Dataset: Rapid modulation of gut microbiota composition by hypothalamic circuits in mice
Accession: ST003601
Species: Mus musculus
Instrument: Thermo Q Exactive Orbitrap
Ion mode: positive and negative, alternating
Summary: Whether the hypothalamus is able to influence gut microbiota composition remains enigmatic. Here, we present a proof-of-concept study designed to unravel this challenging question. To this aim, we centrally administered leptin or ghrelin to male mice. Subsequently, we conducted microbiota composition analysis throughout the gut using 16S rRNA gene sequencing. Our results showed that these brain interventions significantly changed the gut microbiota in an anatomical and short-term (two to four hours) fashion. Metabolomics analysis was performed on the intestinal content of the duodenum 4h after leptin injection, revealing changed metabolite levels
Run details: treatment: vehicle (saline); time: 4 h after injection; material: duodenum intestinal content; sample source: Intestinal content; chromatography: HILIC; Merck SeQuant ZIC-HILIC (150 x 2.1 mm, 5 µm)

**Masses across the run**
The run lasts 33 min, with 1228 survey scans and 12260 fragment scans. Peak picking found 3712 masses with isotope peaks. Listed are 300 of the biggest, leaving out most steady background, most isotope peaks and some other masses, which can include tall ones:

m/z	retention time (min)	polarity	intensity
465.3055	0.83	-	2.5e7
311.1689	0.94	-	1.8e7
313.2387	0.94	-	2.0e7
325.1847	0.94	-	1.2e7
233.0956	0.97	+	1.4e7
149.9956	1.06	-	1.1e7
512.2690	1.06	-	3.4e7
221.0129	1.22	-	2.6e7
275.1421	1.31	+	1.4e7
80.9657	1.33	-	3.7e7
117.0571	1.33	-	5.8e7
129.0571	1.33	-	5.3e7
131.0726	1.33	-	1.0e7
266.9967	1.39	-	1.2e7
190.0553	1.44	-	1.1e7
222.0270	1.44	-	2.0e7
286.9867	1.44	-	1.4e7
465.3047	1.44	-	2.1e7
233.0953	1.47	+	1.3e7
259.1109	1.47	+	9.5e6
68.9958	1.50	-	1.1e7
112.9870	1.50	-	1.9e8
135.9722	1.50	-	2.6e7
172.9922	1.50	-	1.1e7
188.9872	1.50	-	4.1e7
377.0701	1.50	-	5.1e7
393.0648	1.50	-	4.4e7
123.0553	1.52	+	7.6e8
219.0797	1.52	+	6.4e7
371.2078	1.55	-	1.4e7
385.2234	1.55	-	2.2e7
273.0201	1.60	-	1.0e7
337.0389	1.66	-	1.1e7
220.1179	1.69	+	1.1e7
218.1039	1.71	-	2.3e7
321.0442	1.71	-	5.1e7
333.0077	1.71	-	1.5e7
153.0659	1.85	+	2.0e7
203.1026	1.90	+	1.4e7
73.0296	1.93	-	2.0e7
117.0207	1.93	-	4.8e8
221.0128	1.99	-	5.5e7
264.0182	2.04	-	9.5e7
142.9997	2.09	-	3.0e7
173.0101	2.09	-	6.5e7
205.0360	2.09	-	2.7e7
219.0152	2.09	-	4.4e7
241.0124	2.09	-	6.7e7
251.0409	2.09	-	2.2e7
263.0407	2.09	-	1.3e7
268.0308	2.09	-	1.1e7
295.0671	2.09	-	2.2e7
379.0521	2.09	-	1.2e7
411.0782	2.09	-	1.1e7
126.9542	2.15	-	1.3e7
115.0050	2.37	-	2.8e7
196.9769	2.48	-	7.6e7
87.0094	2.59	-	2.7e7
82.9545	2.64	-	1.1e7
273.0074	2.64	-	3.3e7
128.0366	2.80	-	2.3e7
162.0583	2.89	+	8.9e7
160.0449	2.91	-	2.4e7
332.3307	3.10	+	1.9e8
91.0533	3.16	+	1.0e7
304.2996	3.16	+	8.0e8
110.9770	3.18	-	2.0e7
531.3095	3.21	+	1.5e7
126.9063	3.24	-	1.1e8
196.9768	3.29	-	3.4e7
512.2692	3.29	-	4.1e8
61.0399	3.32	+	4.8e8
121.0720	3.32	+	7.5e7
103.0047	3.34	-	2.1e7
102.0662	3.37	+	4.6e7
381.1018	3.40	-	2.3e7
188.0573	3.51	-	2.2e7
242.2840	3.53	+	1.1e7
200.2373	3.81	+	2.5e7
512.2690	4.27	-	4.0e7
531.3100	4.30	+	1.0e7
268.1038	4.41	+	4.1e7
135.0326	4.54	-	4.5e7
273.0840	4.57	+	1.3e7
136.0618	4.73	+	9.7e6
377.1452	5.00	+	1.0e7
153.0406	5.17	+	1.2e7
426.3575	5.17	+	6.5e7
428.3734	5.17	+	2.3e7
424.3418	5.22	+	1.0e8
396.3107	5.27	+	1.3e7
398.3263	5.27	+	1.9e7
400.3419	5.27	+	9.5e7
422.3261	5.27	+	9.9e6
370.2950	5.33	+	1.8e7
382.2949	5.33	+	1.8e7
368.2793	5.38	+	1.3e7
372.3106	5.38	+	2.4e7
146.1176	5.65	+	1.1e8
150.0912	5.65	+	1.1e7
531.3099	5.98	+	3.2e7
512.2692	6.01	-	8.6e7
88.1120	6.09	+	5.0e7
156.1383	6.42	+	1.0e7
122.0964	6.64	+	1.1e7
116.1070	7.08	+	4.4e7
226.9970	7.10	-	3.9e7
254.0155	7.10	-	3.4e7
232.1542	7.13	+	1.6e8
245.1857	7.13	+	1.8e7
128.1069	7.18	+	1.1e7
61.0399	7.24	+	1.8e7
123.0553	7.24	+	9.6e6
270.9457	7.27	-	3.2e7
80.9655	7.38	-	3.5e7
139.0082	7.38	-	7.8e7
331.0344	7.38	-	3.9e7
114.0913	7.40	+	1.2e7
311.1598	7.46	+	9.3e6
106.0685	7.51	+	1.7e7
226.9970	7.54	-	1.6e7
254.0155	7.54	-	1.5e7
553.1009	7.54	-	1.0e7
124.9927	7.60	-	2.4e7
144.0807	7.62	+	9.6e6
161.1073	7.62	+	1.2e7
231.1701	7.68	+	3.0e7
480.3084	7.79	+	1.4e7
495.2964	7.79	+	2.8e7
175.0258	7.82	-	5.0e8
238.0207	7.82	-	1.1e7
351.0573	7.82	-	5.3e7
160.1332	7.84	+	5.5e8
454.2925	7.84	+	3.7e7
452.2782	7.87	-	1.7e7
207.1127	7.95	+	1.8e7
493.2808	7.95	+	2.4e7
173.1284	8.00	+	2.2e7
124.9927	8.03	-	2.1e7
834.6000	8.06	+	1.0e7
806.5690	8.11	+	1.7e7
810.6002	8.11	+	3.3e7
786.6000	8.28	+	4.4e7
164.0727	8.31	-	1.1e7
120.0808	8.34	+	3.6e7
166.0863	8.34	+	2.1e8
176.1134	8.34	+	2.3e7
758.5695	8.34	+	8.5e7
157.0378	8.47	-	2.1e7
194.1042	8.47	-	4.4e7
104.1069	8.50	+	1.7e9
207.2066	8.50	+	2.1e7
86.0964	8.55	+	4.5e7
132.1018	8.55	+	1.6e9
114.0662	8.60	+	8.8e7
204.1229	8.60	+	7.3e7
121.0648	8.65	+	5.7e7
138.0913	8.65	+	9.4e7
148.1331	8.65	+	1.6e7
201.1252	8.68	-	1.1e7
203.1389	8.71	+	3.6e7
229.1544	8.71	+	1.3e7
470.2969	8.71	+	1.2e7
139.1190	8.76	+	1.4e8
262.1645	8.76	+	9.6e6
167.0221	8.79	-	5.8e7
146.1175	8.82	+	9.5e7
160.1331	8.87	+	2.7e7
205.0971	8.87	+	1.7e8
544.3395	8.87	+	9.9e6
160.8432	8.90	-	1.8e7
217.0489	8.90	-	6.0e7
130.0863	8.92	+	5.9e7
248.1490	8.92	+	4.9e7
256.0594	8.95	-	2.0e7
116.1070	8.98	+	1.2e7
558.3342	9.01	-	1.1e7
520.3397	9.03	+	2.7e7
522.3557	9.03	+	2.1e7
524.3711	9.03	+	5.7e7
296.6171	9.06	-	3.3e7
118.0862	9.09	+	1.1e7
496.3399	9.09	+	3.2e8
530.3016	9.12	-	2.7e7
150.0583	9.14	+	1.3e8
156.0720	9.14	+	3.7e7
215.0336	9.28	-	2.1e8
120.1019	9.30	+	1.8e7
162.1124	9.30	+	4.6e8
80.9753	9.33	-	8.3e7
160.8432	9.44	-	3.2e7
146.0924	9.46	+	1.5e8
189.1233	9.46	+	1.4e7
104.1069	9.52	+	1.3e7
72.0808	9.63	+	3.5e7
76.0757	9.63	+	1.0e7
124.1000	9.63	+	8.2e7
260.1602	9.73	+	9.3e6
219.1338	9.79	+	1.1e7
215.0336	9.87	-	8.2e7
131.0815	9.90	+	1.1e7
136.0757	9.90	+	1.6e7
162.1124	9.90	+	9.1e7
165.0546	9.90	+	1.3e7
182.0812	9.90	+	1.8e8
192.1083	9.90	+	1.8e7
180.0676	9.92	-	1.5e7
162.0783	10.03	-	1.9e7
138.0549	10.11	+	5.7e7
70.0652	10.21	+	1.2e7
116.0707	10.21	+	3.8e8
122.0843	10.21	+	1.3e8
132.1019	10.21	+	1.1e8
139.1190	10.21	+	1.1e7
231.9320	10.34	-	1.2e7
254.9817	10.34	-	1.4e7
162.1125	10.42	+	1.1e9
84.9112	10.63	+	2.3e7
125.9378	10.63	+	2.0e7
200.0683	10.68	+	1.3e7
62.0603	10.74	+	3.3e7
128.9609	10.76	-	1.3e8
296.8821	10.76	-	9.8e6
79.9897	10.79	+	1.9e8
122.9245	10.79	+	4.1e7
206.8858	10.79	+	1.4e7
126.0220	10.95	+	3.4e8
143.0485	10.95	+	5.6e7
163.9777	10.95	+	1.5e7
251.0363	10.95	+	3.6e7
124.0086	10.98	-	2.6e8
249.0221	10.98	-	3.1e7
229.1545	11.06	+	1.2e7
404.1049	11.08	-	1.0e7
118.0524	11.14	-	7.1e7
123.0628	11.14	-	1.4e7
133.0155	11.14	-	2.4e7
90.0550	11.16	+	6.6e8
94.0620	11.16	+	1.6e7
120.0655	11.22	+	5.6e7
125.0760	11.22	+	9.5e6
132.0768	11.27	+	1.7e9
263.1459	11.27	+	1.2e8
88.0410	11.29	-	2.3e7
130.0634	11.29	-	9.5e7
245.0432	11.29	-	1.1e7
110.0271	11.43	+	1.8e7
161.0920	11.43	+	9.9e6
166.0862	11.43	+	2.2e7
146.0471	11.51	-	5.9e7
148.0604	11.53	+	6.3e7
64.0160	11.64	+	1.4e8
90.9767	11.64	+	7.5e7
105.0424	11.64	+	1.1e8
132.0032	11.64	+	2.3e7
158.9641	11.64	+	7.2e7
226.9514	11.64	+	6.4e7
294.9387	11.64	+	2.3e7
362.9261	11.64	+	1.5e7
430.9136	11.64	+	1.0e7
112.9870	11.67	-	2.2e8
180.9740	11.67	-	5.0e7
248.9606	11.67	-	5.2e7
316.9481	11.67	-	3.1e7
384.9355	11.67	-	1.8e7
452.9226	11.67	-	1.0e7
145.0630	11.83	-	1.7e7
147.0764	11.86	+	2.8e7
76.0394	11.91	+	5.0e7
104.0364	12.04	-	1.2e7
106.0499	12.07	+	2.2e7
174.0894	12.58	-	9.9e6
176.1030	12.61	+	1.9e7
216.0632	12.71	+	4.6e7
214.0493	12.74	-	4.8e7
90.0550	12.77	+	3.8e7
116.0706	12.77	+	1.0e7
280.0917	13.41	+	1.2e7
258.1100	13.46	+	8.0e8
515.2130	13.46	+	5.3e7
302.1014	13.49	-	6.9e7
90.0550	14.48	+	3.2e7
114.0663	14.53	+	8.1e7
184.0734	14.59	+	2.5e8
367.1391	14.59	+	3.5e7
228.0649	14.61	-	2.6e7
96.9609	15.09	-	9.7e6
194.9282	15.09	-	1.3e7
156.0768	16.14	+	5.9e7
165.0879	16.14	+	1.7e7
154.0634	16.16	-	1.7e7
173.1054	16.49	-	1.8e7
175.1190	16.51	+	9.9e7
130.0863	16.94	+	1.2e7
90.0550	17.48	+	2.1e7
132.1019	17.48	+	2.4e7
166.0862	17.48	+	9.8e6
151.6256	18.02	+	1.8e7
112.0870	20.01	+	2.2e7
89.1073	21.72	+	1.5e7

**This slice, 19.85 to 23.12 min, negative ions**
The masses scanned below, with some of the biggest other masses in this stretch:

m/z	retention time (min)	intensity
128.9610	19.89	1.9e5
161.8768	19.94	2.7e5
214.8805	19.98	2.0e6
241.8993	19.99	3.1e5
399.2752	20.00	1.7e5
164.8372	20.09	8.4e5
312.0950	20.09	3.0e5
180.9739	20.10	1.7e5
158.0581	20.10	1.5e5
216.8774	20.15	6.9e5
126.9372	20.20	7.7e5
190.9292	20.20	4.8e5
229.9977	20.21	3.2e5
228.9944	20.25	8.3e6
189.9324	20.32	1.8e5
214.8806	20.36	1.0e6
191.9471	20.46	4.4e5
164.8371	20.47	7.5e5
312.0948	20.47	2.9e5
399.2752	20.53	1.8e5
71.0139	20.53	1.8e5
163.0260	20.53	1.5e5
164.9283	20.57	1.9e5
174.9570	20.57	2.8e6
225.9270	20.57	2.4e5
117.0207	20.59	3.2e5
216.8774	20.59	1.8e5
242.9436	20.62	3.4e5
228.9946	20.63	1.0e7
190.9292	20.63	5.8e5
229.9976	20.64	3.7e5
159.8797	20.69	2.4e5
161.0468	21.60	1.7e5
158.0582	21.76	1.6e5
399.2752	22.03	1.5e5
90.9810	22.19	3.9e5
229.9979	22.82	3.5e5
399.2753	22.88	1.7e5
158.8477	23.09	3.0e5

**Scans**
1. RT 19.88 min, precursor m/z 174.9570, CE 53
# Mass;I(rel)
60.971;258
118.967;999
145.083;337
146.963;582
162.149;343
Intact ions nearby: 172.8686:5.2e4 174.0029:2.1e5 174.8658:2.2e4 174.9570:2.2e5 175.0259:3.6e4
Reads as inorganic or metal-containing ion.

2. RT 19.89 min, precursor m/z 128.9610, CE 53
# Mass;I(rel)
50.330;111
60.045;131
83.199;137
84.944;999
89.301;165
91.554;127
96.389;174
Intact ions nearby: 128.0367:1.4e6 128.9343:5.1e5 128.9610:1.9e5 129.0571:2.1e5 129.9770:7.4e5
Reads as inorganic or metal-containing ion. A better scan would help confirm this. The spectrum may be mixed.

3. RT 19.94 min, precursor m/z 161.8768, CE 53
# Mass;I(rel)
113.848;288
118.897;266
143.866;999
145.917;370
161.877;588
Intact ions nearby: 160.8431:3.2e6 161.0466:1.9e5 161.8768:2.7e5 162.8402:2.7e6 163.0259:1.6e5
Reads as inorganic or metal-containing ion.

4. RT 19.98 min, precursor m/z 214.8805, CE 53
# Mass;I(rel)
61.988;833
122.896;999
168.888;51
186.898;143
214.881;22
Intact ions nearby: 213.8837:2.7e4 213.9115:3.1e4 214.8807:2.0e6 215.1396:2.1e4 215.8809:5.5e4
Reads as inorganic or metal-containing ion.

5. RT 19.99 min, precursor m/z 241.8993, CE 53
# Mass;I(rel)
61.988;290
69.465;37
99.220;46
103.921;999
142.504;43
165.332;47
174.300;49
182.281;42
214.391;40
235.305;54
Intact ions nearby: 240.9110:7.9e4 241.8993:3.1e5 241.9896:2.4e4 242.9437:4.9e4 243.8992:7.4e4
Reads as inorganic or metal-containing ion. A better scan would help confirm this.

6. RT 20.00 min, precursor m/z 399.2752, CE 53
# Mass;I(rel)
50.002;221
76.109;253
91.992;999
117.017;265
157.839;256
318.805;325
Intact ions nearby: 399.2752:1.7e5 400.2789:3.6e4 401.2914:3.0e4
Best ion formula, uncertain: C22H39O6-.

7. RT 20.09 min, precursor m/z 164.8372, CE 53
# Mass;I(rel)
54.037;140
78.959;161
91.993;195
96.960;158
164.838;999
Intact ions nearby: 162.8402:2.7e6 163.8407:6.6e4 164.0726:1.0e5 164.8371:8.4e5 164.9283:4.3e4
Reads as inorganic or metal-containing ion. A better scan would help confirm this.

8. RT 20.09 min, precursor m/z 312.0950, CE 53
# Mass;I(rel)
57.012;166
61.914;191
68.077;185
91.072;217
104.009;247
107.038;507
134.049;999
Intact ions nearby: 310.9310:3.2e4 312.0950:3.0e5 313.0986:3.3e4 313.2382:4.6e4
Tentatively Adenosine, Nc1ncnc2c1ncn2C1OC(CO)C(O)C1O (C10H13N5O4, [M+HCOO]-). A better scan would help confirm this.
Chance of each structure for C10H13N5O4 [M+HCOO]-: Adenosine, Nc1ncnc2c1ncn2C1OC(CO)C(O)C1O: 0.53; 4-(6-aminopurin-9-yl)-2-(hydroxymethyl)oxolane-3,4-diol, Nc1ncnc2c1ncn2C1(O)COC(CO)C1O: 0.05; Nc1ncnc2c1ncn2C(CO)OC(C=O)CO: 0.04; 2-(hydroxymethyl)-5-(2-imino-1H-purin-9-yl)oxolane-3,4-diol, N=c1nc2c(c[nH]1)ncn2C1OC(CO)C(O)C1O: 0.03; not listed: 0.35
Fragment ions: 134.049 C7H6N2O-•; 107.038 C6H5NO-•

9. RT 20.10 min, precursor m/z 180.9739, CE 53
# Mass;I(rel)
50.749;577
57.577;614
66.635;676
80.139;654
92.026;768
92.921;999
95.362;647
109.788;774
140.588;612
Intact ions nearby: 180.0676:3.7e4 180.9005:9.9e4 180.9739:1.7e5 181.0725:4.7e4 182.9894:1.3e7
Reads as inorganic or metal-containing ion. A better scan would help confirm this.

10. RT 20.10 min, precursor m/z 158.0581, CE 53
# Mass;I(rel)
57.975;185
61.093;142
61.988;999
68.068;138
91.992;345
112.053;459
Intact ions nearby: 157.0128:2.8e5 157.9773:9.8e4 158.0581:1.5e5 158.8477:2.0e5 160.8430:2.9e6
Best ion formula, uncertain: C3H13NO4P-.

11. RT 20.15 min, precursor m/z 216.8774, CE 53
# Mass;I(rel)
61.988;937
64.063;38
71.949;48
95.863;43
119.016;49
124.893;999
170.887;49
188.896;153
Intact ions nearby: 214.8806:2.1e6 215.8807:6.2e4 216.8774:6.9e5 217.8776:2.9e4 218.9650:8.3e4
Reads as inorganic or metal-containing ion.

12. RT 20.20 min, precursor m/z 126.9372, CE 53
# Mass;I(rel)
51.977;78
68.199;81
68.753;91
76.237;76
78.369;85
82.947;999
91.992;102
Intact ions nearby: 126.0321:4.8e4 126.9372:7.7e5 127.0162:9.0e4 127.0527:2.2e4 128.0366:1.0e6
Reads as inorganic or metal-containing ion. A better scan would help confirm this.

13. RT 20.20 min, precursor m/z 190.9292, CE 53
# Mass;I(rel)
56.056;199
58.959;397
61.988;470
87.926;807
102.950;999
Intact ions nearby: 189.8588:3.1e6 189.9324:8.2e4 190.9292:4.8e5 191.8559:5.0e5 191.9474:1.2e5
Reads as inorganic or metal-containing ion.

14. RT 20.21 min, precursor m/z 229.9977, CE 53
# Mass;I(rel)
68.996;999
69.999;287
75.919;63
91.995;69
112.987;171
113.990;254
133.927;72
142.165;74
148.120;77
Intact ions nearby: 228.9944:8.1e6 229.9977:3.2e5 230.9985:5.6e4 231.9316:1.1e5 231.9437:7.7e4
Best ion formula, uncertain: C4H3F6O4-. What was isolated is the M+1 isotope of that ion.

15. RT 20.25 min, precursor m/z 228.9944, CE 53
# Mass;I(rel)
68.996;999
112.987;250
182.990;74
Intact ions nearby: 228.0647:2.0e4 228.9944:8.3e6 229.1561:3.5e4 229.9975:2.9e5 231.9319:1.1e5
Best ion formula, uncertain: C4H3F6O4-.
Fragment ions: 182.990 C3HF6O2-; 68.996 CF3-

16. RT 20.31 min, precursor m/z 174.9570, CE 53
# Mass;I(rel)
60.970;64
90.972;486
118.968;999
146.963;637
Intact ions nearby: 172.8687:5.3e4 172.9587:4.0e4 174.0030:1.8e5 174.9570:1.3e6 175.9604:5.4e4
Reads as calcium adduct ion (CaC3H3O6-).

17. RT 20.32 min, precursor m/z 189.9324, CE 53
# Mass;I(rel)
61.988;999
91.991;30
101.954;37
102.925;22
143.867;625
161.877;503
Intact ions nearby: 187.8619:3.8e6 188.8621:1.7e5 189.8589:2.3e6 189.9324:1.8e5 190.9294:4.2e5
Reads as inorganic or metal-containing ion. The spectrum may be mixed.

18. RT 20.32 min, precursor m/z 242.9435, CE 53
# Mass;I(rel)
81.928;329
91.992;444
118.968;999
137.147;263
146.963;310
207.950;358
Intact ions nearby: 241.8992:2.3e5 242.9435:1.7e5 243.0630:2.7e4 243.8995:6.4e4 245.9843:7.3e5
Reads as inorganic or metal-containing ion.

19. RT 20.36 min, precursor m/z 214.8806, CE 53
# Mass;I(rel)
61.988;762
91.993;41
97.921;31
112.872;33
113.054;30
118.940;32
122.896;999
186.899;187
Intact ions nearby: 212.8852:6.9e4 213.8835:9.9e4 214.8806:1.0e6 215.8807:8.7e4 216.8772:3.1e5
Reads as inorganic or metal-containing ion.

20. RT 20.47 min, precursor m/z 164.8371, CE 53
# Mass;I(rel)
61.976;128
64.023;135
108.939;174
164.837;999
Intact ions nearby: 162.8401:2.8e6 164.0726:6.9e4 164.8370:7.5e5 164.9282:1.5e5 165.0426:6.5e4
Reads as inorganic or metal-containing ion. A better scan would help confirm this.

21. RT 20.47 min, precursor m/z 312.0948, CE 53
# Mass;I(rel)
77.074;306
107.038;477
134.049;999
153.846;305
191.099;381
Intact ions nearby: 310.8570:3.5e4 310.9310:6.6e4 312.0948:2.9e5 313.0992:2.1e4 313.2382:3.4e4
Best ion formula, uncertain: C11H14N5O6-.
Fragment ions: 134.049 C7H6N2O-•; 107.038 C6H5NO-•

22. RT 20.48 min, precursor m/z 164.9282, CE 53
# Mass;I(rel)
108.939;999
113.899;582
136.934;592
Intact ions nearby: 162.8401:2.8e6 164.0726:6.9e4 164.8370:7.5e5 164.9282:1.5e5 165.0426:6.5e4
Reads as inorganic or metal-containing ion. A better scan would help confirm this. The spectrum may be mixed.

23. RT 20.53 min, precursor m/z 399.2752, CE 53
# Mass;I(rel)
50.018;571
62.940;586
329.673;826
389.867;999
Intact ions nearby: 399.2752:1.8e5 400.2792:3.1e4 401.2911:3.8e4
Best ion formula, uncertain: C22H39O6-. Much of the strong signal is not assigned to this ion.

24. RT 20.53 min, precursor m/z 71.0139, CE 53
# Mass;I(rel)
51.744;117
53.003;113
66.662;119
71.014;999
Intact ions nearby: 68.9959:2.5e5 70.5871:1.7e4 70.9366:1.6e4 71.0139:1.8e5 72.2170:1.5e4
The ion is C3H3O2-. A better scan would help confirm this.

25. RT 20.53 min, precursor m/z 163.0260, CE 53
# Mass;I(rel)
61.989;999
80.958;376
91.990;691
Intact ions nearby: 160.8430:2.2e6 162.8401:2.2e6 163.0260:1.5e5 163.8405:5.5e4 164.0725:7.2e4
Best ion formula, uncertain: C6H3N4O2-. The spectrum may be mixed.

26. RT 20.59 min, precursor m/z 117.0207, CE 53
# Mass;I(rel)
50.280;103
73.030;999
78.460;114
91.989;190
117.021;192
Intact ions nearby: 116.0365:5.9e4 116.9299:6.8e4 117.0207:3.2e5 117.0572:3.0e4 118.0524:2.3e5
Best ion formula, uncertain: C5HN4-. Another ion of the same compound would help confirm this.

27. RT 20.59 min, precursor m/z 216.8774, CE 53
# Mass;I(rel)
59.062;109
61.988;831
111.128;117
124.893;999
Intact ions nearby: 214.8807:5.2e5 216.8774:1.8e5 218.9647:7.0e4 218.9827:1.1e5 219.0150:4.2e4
Reads as inorganic or metal-containing ion. A better scan would help confirm this.

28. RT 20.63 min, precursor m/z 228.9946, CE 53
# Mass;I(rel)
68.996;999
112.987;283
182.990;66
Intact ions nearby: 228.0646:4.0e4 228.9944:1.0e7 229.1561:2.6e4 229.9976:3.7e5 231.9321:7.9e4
Best ion formula, uncertain: C4H3F6O4-.
Fragment ions: 182.990 C3HF6O2-; 68.996 CF3-

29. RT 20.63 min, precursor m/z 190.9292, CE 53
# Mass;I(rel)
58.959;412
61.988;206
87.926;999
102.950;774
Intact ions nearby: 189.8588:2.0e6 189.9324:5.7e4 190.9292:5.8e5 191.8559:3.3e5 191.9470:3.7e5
Reads as inorganic or metal-containing ion.

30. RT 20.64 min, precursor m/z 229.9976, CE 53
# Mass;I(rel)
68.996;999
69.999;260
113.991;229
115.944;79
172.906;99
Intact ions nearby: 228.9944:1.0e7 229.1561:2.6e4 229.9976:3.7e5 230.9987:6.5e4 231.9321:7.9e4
Best ion formula, uncertain: C4H3F6O4-. What was isolated is the M+1 isotope of that ion.

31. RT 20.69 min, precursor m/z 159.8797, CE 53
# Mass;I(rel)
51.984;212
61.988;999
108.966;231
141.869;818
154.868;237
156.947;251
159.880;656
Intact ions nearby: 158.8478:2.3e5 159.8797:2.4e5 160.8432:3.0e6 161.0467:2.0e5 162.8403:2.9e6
Reads as inorganic or metal-containing ion.

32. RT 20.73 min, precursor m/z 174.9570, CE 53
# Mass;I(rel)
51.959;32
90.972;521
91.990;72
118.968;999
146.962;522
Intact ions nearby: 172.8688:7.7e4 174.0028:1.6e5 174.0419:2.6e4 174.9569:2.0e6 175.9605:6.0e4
Reads as calcium adduct ion (CaC3H3O6-).

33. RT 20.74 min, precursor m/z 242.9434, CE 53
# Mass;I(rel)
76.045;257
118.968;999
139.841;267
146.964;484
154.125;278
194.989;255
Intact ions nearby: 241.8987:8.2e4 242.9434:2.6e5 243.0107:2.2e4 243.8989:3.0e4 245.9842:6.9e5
Reads as inorganic or metal-containing ion. A better scan would help confirm this.

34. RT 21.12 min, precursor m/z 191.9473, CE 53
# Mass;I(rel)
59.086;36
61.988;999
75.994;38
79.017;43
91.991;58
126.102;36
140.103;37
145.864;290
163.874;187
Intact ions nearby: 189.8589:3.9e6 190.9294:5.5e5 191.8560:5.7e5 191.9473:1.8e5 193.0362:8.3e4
Reads as inorganic or metal-containing ion. The spectrum may be mixed.

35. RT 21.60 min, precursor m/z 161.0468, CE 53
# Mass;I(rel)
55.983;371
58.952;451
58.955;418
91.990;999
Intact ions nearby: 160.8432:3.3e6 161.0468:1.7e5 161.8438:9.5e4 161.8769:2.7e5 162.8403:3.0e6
Best ion formula, uncertain: C7H5N4O-. Another ion of the same compound would help confirm this. The spectrum may be mixed.

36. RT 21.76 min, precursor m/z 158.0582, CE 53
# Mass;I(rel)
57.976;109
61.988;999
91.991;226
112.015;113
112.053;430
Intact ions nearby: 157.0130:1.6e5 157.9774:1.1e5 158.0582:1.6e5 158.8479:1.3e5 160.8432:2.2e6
Best ion formula, uncertain: C3H13NO4P-. The spectrum may be mixed.

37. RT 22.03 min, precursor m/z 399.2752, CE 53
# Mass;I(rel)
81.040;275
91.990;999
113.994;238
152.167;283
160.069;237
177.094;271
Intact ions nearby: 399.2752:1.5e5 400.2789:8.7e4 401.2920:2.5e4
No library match. No confident formula.

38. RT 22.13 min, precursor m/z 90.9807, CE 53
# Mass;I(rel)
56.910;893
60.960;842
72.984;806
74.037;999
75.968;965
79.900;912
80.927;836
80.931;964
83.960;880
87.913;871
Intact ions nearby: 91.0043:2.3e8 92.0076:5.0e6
Reads as inorganic or metal-containing ion. The spectrum may be mixed.

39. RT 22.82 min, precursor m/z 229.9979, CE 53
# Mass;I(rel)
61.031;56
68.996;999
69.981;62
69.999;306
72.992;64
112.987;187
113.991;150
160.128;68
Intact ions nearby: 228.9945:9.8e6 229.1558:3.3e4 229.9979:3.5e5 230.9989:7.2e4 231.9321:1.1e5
Best ion formula, uncertain: C4H3F6O4-. What was isolated is the M+1 isotope of that ion.

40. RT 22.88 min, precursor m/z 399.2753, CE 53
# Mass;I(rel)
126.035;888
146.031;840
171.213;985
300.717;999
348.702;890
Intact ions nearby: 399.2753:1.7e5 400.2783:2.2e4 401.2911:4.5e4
Best ion formula, uncertain: C22H39O6-. Much of the strong signal is not assigned to this ion.

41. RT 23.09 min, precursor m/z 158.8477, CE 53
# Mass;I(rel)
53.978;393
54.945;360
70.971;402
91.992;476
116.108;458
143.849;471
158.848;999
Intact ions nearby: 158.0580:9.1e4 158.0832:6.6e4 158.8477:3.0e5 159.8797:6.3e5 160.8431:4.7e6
Reads as inorganic or metal-containing ion.

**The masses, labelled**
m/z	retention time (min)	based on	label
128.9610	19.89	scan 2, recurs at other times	probably an inorganic or metal-containing ion (perhaps background, or a peak's tail)
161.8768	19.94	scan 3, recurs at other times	probably an inorganic or metal-containing ion (perhaps background, or a peak's tail)
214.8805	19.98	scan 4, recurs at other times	probably an inorganic or metal-containing ion (perhaps background, or a peak's tail)
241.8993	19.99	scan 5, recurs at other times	probably an inorganic or metal-containing ion (perhaps background, or a peak's tail)
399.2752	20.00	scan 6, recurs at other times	tentatively C22H39O6- (perhaps background, or a peak's tail)
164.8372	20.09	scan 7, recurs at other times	probably an inorganic or metal-containing ion (perhaps background, or a peak's tail)
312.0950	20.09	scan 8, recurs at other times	tentatively Adenosine, C10H13N5O4 [M+HCOO]- (perhaps background, or a peak's tail)
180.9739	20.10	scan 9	probably an inorganic or metal-containing ion
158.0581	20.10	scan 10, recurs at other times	tentatively C3H13NO4P- (perhaps background, or a peak's tail)
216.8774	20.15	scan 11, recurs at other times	probably an inorganic or metal-containing ion (perhaps background, or a peak's tail)
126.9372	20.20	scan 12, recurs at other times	probably an inorganic or metal-containing ion (perhaps background, or a peak's tail)
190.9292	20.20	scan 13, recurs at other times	probably an inorganic or metal-containing ion (perhaps background, or a peak's tail)
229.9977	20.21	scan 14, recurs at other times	perhaps an isotope peak of C4H3F6O4- (perhaps background, or a peak's tail)
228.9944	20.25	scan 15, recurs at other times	tentatively C4H3F6O4- (perhaps background, or a peak's tail)
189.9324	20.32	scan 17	probably an inorganic or metal-containing ion
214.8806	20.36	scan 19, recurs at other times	probably an inorganic or metal-containing ion (perhaps background, or a peak's tail)
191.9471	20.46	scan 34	probably an inorganic or metal-containing ion
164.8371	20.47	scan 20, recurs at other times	probably an inorganic or metal-containing ion (perhaps background, or a peak's tail)
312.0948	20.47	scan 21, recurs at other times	tentatively C11H14N5O6- (perhaps background, or a peak's tail)
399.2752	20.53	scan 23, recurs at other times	tentatively C22H39O6- (the spectrum may be mixed) (perhaps background, or a peak's tail)
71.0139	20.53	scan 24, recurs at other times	probably C3H3O2- (perhaps background, or a peak's tail)
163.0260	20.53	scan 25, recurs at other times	tentatively C6H3N4O2- (the spectrum may be mixed) (perhaps background, or a peak's tail)
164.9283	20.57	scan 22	probably an inorganic or metal-containing ion
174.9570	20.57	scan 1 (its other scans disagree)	probably an inorganic or metal-containing ion
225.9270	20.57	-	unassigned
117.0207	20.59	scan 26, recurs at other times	tentatively C5HN4- (perhaps background, or a peak's tail)
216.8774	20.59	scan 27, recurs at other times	probably an inorganic or metal-containing ion (perhaps background, or a peak's tail)
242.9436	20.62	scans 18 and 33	probably an inorganic or metal-containing ion
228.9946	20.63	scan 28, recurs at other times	tentatively C4H3F6O4- (perhaps background, or a peak's tail)
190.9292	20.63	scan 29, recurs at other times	probably an inorganic or metal-containing ion (perhaps background, or a peak's tail)
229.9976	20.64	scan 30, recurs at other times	perhaps an isotope peak of C4H3F6O4- (perhaps background, or a peak's tail)
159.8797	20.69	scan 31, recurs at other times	probably an inorganic or metal-containing ion (perhaps background, or a peak's tail)
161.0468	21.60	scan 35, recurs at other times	tentatively C7H5N4O- (the spectrum may be mixed) (perhaps background, or a peak's tail)
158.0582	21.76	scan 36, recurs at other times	tentatively C3H13NO4P- (the spectrum may be mixed) (perhaps background, or a peak's tail)
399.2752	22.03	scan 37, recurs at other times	unassigned (perhaps background, or a peak's tail)
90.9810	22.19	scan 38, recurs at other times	probably an inorganic or metal-containing ion (perhaps background, or a peak's tail)
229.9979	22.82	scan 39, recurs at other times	perhaps an isotope peak of C4H3F6O4- (perhaps background, or a peak's tail)
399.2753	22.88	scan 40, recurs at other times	tentatively C22H39O6- (the spectrum may be mixed) (perhaps background, or a peak's tail)
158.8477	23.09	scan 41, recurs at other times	probably an inorganic or metal-containing ion (perhaps background, or a peak's tail)